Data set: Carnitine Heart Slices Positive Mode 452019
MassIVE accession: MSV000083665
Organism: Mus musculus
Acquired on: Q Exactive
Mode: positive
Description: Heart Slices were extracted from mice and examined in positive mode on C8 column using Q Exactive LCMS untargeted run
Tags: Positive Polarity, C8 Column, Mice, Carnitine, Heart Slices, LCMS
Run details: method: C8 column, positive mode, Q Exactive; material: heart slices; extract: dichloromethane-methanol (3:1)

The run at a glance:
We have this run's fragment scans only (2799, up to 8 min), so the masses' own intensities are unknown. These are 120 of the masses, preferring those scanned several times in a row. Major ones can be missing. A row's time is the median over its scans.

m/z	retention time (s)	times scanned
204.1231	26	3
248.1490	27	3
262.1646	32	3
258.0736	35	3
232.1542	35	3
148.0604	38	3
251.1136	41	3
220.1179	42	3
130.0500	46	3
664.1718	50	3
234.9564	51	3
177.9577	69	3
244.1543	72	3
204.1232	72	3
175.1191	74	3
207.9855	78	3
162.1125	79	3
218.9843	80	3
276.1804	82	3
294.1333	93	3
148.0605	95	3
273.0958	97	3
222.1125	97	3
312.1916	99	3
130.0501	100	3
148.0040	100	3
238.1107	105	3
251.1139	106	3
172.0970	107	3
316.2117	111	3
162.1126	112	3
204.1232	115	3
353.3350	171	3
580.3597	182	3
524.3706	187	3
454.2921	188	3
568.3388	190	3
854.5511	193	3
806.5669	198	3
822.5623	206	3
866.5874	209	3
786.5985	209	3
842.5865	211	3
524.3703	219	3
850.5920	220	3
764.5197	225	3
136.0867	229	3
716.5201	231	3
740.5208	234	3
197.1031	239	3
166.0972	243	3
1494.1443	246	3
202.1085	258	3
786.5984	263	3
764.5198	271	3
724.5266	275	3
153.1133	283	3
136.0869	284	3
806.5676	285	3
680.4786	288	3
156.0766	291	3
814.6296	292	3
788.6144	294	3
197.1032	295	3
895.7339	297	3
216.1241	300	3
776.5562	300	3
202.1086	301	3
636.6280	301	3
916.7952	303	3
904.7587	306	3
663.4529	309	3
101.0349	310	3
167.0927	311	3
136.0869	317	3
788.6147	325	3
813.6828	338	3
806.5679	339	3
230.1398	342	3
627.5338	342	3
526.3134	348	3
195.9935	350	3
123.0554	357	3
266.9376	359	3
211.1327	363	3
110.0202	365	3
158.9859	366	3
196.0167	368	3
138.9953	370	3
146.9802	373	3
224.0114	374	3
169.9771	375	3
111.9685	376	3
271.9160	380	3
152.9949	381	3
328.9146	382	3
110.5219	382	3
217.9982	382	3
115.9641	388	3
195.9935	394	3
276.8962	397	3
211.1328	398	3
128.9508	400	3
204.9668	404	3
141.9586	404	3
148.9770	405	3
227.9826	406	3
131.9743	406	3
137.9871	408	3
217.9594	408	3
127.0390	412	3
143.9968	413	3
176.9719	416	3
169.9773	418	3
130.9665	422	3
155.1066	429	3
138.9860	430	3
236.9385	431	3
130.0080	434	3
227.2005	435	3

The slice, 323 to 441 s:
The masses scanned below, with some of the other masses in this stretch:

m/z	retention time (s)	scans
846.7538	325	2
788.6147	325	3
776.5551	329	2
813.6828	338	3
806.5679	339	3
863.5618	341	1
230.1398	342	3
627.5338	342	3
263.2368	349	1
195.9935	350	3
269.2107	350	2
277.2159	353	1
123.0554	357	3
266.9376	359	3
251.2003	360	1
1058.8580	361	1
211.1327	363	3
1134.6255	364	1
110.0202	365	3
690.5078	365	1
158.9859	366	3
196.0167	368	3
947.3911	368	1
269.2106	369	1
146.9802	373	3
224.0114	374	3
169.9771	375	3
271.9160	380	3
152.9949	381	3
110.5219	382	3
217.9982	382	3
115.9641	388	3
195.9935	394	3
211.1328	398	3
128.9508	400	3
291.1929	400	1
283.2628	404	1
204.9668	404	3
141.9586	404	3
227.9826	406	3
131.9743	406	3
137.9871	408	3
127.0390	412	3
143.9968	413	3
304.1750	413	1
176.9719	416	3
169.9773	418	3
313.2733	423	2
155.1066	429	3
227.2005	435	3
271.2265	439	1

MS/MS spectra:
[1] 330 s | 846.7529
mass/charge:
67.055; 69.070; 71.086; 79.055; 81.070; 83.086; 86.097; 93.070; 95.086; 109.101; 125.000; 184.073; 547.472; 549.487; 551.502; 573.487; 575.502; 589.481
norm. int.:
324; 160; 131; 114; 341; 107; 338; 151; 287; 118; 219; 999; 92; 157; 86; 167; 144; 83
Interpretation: Small ions: 109.101 C8H13+, 95.086 C7H11+, 93.070 C7H9+, 86.097 C5H12N+, 83.086 C6H11+, 81.070 C6H9+, 79.055 C6H7+, 71.086 C5H11+, 69.070 C5H9+, 67.055 C5H7+. No confident formula. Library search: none.

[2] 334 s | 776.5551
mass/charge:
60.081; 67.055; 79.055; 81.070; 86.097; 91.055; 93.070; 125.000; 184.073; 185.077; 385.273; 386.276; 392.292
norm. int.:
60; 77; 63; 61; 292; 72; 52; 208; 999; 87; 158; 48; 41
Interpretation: The ion is C45H79NO7P+. Estimated probability 0.98. Class: Glycerophospholipids.
Peak formulas, by exact mass: 60.081 = C3H10N+; 67.055 = C5H7+; 79.055 = C6H7+; 81.070 = C6H9+; 86.097 = C5H12N+; 91.055 = C7H7+; 93.070 = C7H9+; 125.000 = C2H6O4P+; 392.292 = C20H43NO4P+

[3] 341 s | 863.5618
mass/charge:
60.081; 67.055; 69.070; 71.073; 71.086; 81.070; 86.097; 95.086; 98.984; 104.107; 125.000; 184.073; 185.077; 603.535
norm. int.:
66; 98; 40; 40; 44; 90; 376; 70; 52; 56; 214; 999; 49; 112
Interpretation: Small ions: 104.107 C5H14NO+, 95.086 C7H11+, 86.097 C5H12N+, 81.070 C6H9+, 67.055 C5H7+, 60.081 C3H10N+. No confident formula. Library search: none.

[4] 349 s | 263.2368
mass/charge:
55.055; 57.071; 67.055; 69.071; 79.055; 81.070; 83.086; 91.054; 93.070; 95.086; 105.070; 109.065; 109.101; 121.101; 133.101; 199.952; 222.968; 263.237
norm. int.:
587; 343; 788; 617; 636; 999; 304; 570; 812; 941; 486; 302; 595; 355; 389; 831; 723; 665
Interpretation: Small ions: 133.101 C10H13+, 121.101 C9H13+, 109.101 C8H13+, 105.070 C8H9+, 95.086 C7H11+, 93.070 C7H9+, 91.054 C7H7+, 83.086 C6H11+, 81.070 C6H9+, 79.055 C6H7+, 69.071 C5H9+, 67.055 C5H7+, 57.071 C4H9+, 55.055 C4H7+. No confident formula. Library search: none.

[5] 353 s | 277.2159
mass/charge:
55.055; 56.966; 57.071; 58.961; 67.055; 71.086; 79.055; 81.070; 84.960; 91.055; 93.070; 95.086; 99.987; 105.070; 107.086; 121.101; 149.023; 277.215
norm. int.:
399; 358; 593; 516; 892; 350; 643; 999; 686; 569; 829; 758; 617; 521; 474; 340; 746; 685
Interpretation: Small ions: 121.101 C9H13+, 107.086 C8H11+, 105.070 C8H9+, 95.086 C7H11+, 93.070 C7H9+, 91.055 C7H7+, 81.070 C6H9+, 79.055 C6H7+, 71.086 C5H11+, 67.055 C5H7+, 57.071 C4H9+, 55.055 C4H7+. No confident formula. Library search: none.

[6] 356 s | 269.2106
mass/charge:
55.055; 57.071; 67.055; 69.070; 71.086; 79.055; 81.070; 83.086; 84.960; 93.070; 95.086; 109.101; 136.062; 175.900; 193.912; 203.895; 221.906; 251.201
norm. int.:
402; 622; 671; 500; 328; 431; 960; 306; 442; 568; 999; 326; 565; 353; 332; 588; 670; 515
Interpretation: The ion is C16H29O3+. Estimated probability 0.96.
Peak formulas, by exact mass: 55.055 = C4H7+; 57.071 = C4H9+; 67.055 = C5H7+; 69.070 = C5H9+; 71.086 = C5H11+ (loss of C11H18O3); 79.055 = C6H7+ (loss of C10H22O3); 81.070 = C6H9+ (loss of C10H20O3); 83.086 = C6H11+ (loss of C10H18O3); 93.070 = C7H9+ (loss of C9H20O3); 95.086 = C7H11+ (loss of C9H18O3); 109.101 = C8H13+ (loss of C8H16O3); 251.201 = C16H27O2+ (loss of H2O)

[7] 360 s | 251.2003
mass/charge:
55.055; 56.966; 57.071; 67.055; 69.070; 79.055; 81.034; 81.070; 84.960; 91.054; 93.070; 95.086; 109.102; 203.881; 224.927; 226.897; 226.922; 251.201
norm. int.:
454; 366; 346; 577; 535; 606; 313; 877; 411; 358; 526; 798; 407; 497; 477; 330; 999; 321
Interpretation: The ion is C16H27O2+. Estimated probability 1.00.
Peak formulas, by exact mass: 55.055 = C4H7+ (loss of C12H20O2); 57.071 = C4H9+ (loss of C12H18O2); 67.055 = C5H7+ (loss of C11H20O2); 69.070 = C5H9+ (loss of C11H18O2); 79.055 = C6H7+ (loss of C10H20O2); 81.034 = C5H5O+ (loss of C11H22O); 81.070 = C6H9+ (loss of C10H18O2); 91.054 = C7H7+ (loss of C9H20O2); 93.070 = C7H9+ (loss of C9H18O2); 95.086 = C7H11+ (loss of C9H16O2); 109.102 = C8H13+ (loss of C8H14O2); 251.201 = C16H27O2+ precursor
Chance of each structure for C16H26O2 [M+H]+: Sclareolide, CC1(C)CCCC2(C)C1CCC1(C)OC(=O)CC12, p=11%; other, p=89%

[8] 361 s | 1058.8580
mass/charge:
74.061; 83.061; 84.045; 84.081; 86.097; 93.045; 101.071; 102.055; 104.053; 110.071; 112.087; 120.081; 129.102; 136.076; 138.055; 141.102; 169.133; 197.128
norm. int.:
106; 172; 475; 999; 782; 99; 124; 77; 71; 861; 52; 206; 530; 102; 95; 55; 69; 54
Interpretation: Small ions: 136.076 C8H10NO+, 120.081 C8H10N+, 112.087 C5H10N3+, 110.071 C5H8N3+, 102.055 C4H8NO2+, 101.071 C4H9N2O+, 93.045 C5H5N2+, 86.097 C5H12N+, 84.081 C5H10N+, 84.045 C4H6NO+, 83.061 C4H7N2+, 74.061 C3H8NO+. No confident formula. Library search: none.

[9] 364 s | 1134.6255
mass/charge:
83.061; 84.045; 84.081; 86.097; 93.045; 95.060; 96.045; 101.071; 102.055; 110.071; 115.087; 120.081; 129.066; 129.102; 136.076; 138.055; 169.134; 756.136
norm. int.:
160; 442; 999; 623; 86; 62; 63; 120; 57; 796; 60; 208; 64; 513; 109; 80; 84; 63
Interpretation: Small ions: 129.066 C5H9N2O2+, 120.081 C8H10N+, 115.087 C5H11N2O+, 110.071 C5H8N3+, 102.055 C4H8NO2+, 101.071 C4H9N2O+, 96.045 C5H6NO+, 95.060 C5H7N2+, 93.045 C5H5N2+, 86.097 C5H12N+, 84.081 C5H10N+, 84.045 C4H6NO+, 83.061 C4H7N2+. No confident formula. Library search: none.

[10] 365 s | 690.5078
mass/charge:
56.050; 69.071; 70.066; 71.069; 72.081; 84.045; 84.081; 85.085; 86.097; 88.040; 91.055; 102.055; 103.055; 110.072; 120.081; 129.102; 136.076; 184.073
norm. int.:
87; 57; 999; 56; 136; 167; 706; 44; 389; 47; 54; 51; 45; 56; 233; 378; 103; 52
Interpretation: Small ions: 120.081 C8H10N+, 110.072 C5H8N3+, 102.055 C4H8NO2+, 91.055 C7H7+, 86.097 C5H12N+, 84.081 C5H10N+, 84.045 C4H6NO+, 72.081 C4H10N+, 70.066 C4H8N+, 69.071 C5H9+, 56.050 C3H6N+. No confident formula. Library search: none.

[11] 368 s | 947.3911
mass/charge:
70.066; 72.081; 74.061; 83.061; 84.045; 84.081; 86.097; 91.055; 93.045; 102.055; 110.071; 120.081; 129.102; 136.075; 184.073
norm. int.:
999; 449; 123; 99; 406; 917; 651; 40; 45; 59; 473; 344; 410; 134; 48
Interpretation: Small ions: 120.081 C8H10N+, 110.071 C5H8N3+, 102.055 C4H8NO2+, 86.097 C5H12N+, 84.081 C5H10N+, 84.045 C4H6NO+, 83.061 C4H7N2+, 74.061 C3H8NO+, 72.081 C4H10N+, 70.066 C4H8N+. No confident formula. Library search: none.

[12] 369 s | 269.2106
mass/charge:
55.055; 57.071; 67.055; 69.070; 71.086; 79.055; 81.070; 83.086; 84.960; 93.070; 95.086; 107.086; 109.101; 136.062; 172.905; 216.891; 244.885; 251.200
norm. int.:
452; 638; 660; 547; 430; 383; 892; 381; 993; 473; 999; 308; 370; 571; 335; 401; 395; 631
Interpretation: The ion is C16H29O3+. Estimated probability 0.98.
Peak formulas, by exact mass: 55.055 = C4H7+; 57.071 = C4H9+; 67.055 = C5H7+; 69.070 = C5H9+; 71.086 = C5H11+ (loss of C11H18O3); 79.055 = C6H7+ (loss of C10H22O3); 81.070 = C6H9+ (loss of C10H20O3); 83.086 = C6H11+ (loss of C10H18O3); 93.070 = C7H9+ (loss of C9H20O3); 95.086 = C7H11+ (loss of C9H18O3); 107.086 = C8H11+ (loss of C8H18O3); 109.101 = C8H13+ (loss of C8H16O3)

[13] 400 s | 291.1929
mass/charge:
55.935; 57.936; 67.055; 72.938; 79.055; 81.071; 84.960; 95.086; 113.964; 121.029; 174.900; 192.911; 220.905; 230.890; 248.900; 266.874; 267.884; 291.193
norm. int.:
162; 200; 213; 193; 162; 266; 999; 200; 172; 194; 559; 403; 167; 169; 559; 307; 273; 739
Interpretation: The ion is C16H28NaO3+. Another ion of the same compound would help confirm this. Much of the strong signal is not assigned to this ion.

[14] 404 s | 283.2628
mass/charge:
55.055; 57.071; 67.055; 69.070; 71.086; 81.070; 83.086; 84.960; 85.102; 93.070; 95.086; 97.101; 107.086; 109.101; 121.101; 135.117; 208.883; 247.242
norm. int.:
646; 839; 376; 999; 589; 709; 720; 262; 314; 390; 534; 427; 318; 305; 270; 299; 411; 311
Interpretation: Level 3: C18H34O2 | [M+H]+ | FA 18:1 or isomer.
Peak formulas, by exact mass: 55.055 = C4H7+; 57.071 = C4H9+; 67.055 = C5H7+; 69.070 = C5H9+; 71.086 = C5H11+; 81.070 = C6H9+; 83.086 = C6H11+; 85.102 = C6H13+ (loss of C12H22O2); 93.070 = C7H9+; 95.086 = C7H11+ (loss of C11H24O2); 97.101 = C7H13+ (loss of C11H22O2); 107.086 = C8H11+; 109.101 = C8H13+ (loss of C10H22O2); 121.101 = C9H13+; 135.117 = C10H15+; 247.242 = C18H31+ (loss of 2 H2O)

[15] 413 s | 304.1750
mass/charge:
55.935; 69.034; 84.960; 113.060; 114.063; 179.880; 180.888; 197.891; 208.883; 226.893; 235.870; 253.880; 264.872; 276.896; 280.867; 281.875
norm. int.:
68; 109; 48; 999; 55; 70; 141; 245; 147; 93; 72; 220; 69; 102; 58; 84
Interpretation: Tentatively C=C(C)C(=O)OCCOCCOCCOC(=O)C(=C)C (C14H22O6, [M+NH4]+). Estimated probability 0.62.
Peak formulas, by exact mass: 69.034 = C4H5O+; 113.060 = C6H9O2+ (loss of C8H17NO4)
Chance of each structure for C14H22O6 [M+NH4]+: C=C(C)C(=O)OCCOCCOCCOC(=O)C(=C)C, p=62%; other, p=38%

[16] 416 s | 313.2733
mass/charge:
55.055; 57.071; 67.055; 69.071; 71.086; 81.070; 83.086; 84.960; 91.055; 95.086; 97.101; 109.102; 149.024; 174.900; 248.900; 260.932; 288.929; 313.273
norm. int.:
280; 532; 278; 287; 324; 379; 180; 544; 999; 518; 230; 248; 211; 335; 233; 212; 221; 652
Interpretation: The ion is C19H37O3+. Estimated probability 1.00.
Peak formulas, by exact mass: 55.055 = C4H7+; 57.071 = C4H9+; 67.055 = C5H7+; 69.071 = C5H9+; 71.086 = C5H11+; 81.070 = C6H9+; 83.086 = C6H11+; 91.055 = C7H7+; 95.086 = C7H11+; 97.101 = C7H13+; 109.102 = C8H13+; 313.273 = C19H37O3+ precursor

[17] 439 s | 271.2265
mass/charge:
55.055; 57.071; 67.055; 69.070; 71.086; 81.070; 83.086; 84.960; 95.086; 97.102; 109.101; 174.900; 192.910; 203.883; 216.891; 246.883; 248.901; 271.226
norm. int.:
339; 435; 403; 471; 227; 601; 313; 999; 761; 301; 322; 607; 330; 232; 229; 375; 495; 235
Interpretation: Tentative composition C16H31O3+. Estimated probability 0.50.
Peak formulas, by exact mass: 55.055 = C4H7+; 57.071 = C4H9+; 67.055 = C5H7+; 69.070 = C5H9+; 71.086 = C5H11+; 81.070 = C6H9+ (loss of C10H22O3); 83.086 = C6H11+ (loss of C10H20O3); 95.086 = C7H11+ (loss of C9H20O3); 97.102 = C7H13+ (loss of C9H18O3); 109.101 = C8H13+ (loss of C8H18O3); 271.226 = C16H31O3+ precursor

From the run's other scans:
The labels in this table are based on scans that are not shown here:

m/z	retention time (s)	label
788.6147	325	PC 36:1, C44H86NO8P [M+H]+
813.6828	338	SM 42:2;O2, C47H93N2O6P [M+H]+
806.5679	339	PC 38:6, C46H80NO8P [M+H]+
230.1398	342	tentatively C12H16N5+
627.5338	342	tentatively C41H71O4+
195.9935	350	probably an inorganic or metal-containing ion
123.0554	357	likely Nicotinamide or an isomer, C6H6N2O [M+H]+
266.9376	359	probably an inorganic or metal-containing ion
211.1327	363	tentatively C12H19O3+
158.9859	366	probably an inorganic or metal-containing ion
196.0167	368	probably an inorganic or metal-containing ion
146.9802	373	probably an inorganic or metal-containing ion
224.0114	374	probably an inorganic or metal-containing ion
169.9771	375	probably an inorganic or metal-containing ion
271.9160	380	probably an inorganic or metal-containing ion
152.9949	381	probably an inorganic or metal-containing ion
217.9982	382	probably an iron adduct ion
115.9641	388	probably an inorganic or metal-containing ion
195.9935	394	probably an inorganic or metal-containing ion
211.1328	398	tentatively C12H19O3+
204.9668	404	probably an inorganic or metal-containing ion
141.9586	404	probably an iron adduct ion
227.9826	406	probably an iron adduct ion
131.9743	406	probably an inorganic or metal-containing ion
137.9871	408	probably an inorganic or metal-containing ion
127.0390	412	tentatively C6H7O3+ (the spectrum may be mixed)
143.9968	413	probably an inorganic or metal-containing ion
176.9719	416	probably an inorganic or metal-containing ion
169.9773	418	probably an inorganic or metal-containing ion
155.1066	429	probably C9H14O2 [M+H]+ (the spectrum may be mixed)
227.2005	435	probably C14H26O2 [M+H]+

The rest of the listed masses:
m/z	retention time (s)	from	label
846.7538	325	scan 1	unlabelled
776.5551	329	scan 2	C45H79NO7P+
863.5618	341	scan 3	unlabelled
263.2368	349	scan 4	unlabelled
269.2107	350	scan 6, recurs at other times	C16H29O3+ (perhaps background, or a peak's tail)
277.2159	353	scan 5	unlabelled
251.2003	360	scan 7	C16H27O2+
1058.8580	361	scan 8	unlabelled
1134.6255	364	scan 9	unlabelled
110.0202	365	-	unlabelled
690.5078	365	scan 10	unlabelled
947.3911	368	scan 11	unlabelled
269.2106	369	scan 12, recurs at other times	C16H29O3+ (perhaps background, or a peak's tail)
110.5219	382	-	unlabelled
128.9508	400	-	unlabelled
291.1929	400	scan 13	probably C16H28NaO3+ (the spectrum may be mixed)
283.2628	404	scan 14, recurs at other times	tentatively FA 18:1 or an isomer, C18H34O2 [M+H]+ (perhaps background, or a peak's tail)
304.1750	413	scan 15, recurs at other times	tentatively C=C(C)C(=O)OCCOCCOCCOC(=O)C(=C)C, C14H22O6 [M+NH4]+, usually a lab contaminant (perhaps background, or a peak's tail)
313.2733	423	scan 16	C19H37O3+
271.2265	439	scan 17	tentatively C16H31O3+